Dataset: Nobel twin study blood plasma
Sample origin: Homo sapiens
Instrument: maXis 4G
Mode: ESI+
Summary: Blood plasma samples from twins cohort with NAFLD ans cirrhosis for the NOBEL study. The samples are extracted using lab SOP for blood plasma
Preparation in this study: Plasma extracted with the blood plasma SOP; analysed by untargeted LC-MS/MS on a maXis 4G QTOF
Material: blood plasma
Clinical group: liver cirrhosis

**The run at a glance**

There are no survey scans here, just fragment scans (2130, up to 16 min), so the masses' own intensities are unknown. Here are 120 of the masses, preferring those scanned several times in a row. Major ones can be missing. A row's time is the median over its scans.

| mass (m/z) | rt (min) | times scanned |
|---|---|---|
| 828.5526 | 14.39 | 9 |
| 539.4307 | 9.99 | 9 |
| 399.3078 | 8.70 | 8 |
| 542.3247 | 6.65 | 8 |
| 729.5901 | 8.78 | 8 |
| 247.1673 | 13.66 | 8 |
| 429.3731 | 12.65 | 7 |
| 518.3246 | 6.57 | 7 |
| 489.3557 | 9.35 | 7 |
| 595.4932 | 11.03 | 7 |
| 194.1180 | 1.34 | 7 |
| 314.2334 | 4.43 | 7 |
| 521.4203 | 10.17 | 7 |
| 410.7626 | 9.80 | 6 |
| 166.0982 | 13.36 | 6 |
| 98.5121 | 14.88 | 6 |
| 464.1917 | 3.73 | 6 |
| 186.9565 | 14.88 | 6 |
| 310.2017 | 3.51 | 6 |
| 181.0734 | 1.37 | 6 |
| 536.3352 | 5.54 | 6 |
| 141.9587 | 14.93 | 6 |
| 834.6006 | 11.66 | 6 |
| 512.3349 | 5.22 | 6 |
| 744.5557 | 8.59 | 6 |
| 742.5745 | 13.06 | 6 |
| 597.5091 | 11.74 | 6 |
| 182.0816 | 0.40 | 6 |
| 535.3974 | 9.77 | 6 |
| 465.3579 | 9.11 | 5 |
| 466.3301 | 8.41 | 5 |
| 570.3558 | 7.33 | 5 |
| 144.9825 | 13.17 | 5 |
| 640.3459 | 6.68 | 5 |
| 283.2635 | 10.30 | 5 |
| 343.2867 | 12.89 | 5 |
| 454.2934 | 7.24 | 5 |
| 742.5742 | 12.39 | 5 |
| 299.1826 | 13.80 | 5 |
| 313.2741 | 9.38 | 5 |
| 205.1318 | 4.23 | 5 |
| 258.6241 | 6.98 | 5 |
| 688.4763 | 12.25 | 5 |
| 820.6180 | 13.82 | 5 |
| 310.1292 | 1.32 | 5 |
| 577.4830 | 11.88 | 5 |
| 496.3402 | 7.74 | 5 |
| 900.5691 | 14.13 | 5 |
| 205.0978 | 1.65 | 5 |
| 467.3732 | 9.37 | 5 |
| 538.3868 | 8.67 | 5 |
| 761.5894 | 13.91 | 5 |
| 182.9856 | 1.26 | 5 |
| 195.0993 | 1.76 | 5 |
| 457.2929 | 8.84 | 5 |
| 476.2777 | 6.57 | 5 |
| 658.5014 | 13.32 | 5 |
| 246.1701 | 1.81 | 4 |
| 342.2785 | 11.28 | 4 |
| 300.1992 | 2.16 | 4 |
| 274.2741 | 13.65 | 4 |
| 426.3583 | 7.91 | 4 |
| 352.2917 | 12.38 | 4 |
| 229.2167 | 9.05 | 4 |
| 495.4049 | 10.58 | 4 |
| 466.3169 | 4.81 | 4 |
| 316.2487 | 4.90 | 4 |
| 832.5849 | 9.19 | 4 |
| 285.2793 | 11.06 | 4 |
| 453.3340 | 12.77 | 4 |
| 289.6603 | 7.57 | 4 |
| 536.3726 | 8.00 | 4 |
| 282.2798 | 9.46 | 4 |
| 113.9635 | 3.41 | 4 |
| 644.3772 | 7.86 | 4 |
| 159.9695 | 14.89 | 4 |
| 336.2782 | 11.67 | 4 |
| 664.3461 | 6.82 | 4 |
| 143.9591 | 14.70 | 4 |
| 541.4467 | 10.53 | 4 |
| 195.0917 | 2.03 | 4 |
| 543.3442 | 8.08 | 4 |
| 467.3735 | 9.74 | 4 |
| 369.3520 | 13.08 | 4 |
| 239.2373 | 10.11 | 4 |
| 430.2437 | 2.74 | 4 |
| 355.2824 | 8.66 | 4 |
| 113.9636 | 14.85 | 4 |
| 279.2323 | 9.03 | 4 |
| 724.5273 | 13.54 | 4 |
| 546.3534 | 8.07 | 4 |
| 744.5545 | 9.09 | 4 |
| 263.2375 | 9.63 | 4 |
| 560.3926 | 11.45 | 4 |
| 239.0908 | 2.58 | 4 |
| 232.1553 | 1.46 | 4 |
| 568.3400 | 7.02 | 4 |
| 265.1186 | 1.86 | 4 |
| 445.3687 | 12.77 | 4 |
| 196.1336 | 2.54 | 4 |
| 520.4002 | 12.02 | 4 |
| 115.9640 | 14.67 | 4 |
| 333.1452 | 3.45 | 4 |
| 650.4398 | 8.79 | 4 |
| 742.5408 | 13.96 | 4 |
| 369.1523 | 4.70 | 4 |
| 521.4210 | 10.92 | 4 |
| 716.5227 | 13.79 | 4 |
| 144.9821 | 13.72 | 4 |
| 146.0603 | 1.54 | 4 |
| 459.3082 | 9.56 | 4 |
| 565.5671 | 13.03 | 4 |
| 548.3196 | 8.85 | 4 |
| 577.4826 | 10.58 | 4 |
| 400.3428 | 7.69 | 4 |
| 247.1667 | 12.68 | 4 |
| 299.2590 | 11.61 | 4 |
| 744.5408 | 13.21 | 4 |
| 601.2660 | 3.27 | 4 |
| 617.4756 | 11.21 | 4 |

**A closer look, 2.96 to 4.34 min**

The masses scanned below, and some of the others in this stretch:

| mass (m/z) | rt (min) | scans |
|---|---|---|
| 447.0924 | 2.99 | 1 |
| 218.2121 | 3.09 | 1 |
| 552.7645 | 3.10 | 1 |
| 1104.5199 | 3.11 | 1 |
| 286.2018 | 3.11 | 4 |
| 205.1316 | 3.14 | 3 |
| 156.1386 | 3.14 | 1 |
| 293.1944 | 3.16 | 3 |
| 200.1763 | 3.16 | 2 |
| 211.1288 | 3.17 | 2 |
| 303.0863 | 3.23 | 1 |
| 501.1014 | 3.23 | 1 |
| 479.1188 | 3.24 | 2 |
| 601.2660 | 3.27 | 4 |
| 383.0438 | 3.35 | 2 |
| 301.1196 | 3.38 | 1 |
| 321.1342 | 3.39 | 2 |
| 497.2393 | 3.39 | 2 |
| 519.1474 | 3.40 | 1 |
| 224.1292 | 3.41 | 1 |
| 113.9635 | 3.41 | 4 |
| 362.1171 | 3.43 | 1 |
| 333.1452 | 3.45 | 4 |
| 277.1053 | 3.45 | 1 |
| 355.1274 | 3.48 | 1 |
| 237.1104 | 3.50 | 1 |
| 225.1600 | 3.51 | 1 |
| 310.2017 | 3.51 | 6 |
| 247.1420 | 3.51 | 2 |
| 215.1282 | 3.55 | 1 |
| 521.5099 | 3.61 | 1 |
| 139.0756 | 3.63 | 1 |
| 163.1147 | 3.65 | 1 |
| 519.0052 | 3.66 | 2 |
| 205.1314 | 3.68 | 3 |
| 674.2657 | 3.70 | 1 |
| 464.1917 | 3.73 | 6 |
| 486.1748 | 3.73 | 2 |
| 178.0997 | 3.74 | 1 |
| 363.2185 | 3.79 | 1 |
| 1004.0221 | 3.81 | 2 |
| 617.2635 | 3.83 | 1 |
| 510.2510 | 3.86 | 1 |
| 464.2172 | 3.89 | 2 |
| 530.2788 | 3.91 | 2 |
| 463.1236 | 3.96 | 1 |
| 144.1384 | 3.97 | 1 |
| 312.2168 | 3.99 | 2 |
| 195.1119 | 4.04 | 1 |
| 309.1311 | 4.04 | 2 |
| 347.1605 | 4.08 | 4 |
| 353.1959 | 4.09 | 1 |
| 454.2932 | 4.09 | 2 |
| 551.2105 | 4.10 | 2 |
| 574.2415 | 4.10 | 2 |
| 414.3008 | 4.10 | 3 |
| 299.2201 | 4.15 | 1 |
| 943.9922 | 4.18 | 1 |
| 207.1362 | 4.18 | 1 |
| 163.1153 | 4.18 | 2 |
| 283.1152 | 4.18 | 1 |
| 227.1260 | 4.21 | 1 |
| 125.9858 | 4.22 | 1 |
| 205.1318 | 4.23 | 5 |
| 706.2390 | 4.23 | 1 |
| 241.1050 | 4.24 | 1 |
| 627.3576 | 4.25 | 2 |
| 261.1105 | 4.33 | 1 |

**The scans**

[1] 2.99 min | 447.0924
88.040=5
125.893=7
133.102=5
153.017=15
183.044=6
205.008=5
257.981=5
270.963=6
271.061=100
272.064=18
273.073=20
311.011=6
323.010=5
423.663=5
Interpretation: Likely formula C21H18O11 ([M+H]+, ion C21H19O11+). Estimated probability 0.79.

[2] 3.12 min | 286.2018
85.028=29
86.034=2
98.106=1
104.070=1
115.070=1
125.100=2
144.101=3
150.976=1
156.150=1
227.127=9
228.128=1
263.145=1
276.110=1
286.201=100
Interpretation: Level 3: CAR 8:1 | C15H27NO4 | [M+H]+.

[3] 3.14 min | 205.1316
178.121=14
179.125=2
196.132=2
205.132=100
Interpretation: Ion formula C10H18N2NaO+; adduct and structure open. Estimated probability 0.94.

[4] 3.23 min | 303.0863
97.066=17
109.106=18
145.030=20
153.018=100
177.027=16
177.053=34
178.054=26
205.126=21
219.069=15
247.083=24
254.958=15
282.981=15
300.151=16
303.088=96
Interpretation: Ion formula C16H15O6+; adduct and structure open. Some main peaks are unassigned, so the spectrum may be mixed.

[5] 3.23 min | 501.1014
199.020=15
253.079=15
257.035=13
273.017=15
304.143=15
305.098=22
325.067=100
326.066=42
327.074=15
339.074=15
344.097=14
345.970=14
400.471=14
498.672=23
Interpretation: Best ion formula, uncertain: C22H22NaO12+.

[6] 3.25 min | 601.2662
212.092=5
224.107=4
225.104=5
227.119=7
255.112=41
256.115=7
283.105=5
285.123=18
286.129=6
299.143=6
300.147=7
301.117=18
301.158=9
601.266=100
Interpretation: Likely formula C33H36N4O7 ([M+H]+, ion C33H37N4O7+). Estimated probability 0.93. Likely class: Tetrapyrroles and derivatives.

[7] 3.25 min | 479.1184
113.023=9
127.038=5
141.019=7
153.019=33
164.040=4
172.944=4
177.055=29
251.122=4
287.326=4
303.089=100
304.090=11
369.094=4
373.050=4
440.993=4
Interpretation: Ion formula C22H23O12+; adduct and structure open.

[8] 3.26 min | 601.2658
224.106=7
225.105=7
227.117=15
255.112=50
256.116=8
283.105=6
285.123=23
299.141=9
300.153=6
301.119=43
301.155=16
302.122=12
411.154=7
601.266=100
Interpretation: Likely formula C33H36N4O7 ([M+H]+, ion C33H37N4O7+). Estimated probability 0.94.

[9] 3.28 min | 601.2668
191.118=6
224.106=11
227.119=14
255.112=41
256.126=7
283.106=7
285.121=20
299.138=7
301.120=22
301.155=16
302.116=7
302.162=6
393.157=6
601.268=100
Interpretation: Likely formula C33H36N4O7 ([M+H]+, ion C33H37N4O7+). Estimated probability 0.91. Likely class: Tetrapyrroles and derivatives.

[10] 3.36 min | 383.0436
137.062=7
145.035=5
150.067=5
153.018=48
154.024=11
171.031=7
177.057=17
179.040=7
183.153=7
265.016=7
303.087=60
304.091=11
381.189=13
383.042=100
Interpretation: Best ion formula, uncertain: C16H15O9S+. Estimated probability 0.56.
Candidates for C16H14O9S [M+H]+, with the chance of each:
- COc1cc(C2CC(=O)c3c(O)cc(OS(=O)(=O)O)cc3O2)ccc1O, p=0.22
- hesperetin 3'-O-sulfate, COc1ccc(C2CC(=O)c3c(O)cc(O)cc3O2)cc1OS(=O)(=O)O, p=0.15
- Hesperetin 7-sulfate, COc1ccc(C2CC(=O)c3c(O)cc(OS(=O)(=O)O)cc3O2)cc1O, p=0.06
- COc1ccc(C=CC(=O)c2c(O)cc(O)cc2O)cc1OS(=O)(=O)O, p=0.04
- Hesperetin 5-sulfate, COc1ccc(C2CC(=O)c3c(cc(O)cc3OS(=O)(=O)O)O2)cc1O, p=0.03
- not listed, p=0.50

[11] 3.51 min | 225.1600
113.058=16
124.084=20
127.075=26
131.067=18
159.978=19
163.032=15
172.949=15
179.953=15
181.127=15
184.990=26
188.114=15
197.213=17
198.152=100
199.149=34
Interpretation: Best ion formula, uncertain: C12H21N2O2+. Some main peaks are unassigned, so the spectrum may be mixed.

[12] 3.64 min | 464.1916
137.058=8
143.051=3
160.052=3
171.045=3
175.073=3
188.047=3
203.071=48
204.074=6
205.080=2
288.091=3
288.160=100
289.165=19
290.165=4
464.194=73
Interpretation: Likely formula C23H29NO9 ([M+H]+, ion C23H30NO9+). Estimated probability 0.96.
Candidates for C23H29NO9 [M+H]+, with the chance of each:
- COc1cc(C=CC=CC(=O)N2CCCCC2)ccc1OC1OC(C(=O)O)C(O)C(O)C1O (in silico), p=0.21
- COc1ccc(C=CC=CC(=O)N2CCCCC2)cc1OC1OC(C(=O)O)C(O)C(O)C1O (in silico), p=0.03
- not listed, p=0.76

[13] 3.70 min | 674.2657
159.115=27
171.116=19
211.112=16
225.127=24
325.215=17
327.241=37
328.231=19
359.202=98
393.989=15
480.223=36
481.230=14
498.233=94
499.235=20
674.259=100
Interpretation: Neutral losses: C6H8O6 to 498.233. Fragments with one fitting formula: 171.116 C13H15+.

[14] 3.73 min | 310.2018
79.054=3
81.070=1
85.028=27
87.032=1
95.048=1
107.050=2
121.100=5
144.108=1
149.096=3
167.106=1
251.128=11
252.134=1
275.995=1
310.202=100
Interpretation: Ion formula C17H28NO4+; adduct and structure open. Estimated probability 0.98.

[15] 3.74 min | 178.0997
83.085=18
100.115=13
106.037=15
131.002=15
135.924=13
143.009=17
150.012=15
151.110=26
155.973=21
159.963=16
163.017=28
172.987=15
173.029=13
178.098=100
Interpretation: Best ion formula, uncertain: C8H17ClNO+. The call may need more than this one scan. Some main peaks are unassigned, so the spectrum may be mixed.

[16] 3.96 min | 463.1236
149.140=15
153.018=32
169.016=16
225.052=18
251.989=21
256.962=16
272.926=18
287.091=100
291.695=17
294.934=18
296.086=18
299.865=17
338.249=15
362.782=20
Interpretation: Ion formula C22H23O11+; adduct and structure open.

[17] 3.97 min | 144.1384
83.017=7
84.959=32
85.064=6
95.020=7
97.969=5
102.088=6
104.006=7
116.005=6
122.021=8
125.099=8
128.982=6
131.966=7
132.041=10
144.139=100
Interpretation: Best ion formula, uncertain: C8H18NO+.

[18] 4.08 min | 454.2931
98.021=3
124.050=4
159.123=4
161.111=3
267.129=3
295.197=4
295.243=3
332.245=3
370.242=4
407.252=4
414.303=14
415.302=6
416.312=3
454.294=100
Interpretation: Ion formula C26H41NNaO4+; adduct and structure open. This ion alone may not settle the call.

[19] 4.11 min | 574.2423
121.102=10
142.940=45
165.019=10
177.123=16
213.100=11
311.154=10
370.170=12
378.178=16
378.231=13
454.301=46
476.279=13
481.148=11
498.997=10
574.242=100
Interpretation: Fragments with one fitting formula: 121.102 C9H13+.

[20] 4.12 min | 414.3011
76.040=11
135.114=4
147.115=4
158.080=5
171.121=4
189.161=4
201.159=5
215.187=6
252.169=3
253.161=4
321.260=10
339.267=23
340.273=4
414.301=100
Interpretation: Ion formula C26H40NO3+; adduct and structure open.

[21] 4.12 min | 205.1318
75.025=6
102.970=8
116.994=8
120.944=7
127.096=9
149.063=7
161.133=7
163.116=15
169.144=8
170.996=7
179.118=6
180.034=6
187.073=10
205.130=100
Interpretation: Best ion formula, uncertain: C10H18N2NaO+. This ion alone may not settle the call.

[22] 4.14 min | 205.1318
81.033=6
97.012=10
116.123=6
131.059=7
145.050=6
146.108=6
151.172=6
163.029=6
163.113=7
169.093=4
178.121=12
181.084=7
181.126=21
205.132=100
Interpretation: Ion formula C10H18N2NaO+; adduct and structure open. This ion alone may not settle the call.

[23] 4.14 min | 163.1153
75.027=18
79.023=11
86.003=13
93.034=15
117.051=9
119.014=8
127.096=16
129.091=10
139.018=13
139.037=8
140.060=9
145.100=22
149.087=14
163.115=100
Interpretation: Best ion formula, uncertain: C8H19OS+. A better scan would help confirm this.

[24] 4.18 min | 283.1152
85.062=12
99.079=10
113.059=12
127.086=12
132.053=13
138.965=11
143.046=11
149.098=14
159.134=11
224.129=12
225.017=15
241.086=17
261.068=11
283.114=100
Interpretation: Unknown.

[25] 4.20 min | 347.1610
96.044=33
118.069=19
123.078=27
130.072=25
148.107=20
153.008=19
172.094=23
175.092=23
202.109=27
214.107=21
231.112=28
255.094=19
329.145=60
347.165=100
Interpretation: No annotation.

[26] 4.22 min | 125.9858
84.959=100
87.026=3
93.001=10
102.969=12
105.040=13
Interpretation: Reads as inorganic or metal-containing ion. Estimated probability 0.65.

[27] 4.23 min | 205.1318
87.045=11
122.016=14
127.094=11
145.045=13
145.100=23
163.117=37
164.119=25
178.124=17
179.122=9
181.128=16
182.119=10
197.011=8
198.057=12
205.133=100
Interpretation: Ion formula C10H18N2NaO+; adduct and structure open. This ion alone may not settle the call. Some main peaks are unassigned, so the spectrum may be mixed.

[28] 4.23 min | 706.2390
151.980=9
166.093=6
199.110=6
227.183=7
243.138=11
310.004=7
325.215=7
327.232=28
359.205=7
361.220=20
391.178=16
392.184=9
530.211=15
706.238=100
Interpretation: Candidate ion formulas, none certain: C34H39F3N3O8S+, score 0.81. If right, neutral C34H38F3N3O8S, [M+H]+.

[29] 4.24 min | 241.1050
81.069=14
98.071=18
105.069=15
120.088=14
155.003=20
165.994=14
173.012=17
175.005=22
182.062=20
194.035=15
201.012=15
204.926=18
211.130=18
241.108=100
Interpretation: Fragments with one fitting formula: 105.069 C8H9+, 98.071 C4H8N3+, 81.069 C6H9+.

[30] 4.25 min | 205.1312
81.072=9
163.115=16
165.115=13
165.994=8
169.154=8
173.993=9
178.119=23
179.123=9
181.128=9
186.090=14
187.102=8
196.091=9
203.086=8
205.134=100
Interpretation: Neutral losses: HCN to 178.119, HCl to 169.154.

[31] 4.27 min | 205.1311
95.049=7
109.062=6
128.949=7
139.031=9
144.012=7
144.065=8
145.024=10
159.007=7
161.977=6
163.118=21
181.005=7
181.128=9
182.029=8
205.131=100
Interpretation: Best ion formula, uncertain: C10H18N2NaO+. This ion alone may not settle the call.

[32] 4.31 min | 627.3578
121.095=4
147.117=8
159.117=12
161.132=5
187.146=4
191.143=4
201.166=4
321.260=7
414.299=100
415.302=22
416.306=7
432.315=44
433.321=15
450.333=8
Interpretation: Fragments with one fitting formula: 159.117 C12H15+, 147.117 C11H15+.

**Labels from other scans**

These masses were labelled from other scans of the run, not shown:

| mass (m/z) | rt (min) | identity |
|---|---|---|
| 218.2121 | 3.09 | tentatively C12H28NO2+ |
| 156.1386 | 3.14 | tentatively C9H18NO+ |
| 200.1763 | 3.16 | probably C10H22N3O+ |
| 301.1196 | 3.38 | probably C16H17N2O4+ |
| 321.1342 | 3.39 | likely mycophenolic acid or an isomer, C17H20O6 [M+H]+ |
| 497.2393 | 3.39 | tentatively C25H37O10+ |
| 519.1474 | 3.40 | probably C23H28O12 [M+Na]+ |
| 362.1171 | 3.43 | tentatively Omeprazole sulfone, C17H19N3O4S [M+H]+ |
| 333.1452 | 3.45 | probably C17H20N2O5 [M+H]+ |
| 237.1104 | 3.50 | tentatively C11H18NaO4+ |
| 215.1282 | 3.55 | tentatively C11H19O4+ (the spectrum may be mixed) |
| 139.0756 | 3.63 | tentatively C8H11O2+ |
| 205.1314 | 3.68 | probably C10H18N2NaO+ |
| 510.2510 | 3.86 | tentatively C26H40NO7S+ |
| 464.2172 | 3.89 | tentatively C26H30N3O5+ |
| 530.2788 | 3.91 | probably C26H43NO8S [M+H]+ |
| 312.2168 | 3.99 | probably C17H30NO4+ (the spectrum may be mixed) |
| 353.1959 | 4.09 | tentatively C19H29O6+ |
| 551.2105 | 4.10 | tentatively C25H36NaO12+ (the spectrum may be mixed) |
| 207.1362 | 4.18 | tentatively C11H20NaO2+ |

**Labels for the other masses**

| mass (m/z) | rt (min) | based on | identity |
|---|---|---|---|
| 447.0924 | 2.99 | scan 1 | probably C21H18O11 [M+H]+ |
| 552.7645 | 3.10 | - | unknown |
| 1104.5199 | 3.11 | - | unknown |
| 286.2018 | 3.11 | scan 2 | CAR 8:1, C15H27NO4 [M+H]+ |
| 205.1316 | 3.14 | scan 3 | C10H18N2NaO+ |
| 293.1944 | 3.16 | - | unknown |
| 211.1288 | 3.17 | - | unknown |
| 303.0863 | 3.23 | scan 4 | probably C16H15O6+ (the spectrum may be mixed) |
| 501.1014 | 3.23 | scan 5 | tentatively C22H22NaO12+ |
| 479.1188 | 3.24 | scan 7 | probably C22H23O12+ |
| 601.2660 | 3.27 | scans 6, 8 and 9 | probably C33H36N4O7 [M+H]+ |
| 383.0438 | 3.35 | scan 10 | tentatively C16H15O9S+ |
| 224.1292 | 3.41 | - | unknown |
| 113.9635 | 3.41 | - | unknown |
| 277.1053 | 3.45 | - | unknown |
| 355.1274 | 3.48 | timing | probably [M+Na]+ of the molecule that gives 333.1452 (C17H20N2O5) |
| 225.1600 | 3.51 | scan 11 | tentatively C12H21N2O2+ (the spectrum may be mixed) |
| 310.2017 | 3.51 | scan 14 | C17H28NO4+ |
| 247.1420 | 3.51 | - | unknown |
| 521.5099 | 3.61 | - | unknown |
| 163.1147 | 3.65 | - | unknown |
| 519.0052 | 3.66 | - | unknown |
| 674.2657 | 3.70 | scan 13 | unknown |
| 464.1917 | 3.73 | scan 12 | probably C23H29NO9 [M+H]+ |
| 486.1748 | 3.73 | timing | probably [M+Na]+ of the molecule that gives 464.1917 (C23H29NO9) |
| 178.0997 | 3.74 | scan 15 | tentatively C8H17ClNO+ (the spectrum may be mixed) |
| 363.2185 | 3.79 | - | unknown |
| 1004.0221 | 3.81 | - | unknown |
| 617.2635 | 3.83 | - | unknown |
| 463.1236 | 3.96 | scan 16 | probably C22H23O11+ |
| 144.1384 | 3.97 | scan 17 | tentatively C8H18NO+ |
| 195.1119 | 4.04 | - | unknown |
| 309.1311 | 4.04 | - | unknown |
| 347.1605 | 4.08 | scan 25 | unknown |
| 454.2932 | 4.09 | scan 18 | probably C26H41NNaO4+ |
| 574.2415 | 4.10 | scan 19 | unknown |
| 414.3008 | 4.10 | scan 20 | probably C26H40NO3+ |
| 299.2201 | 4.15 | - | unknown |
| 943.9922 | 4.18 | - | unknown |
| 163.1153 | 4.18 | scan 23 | tentatively C8H19OS+ |
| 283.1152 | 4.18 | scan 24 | unknown |
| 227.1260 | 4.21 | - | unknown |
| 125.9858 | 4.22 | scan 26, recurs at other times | probably an inorganic or metal-containing ion (perhaps background, or a peak's tail) |
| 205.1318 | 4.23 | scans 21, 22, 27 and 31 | tentatively C10H18N2NaO+ |
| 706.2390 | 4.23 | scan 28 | unknown |
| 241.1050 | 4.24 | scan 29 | unknown |
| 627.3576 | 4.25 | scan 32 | unknown |
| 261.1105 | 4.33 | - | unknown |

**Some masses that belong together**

- At 3.45 min, 2 masses probably come from one molecule, C17H20N2O5: 333.1452 [M+H]+ and 355.1274 [M+Na]+.
- At 3.73 min, 2 masses probably come from one molecule, C23H29NO9: 464.1917 [M+H]+ and 486.1748 [M+Na]+.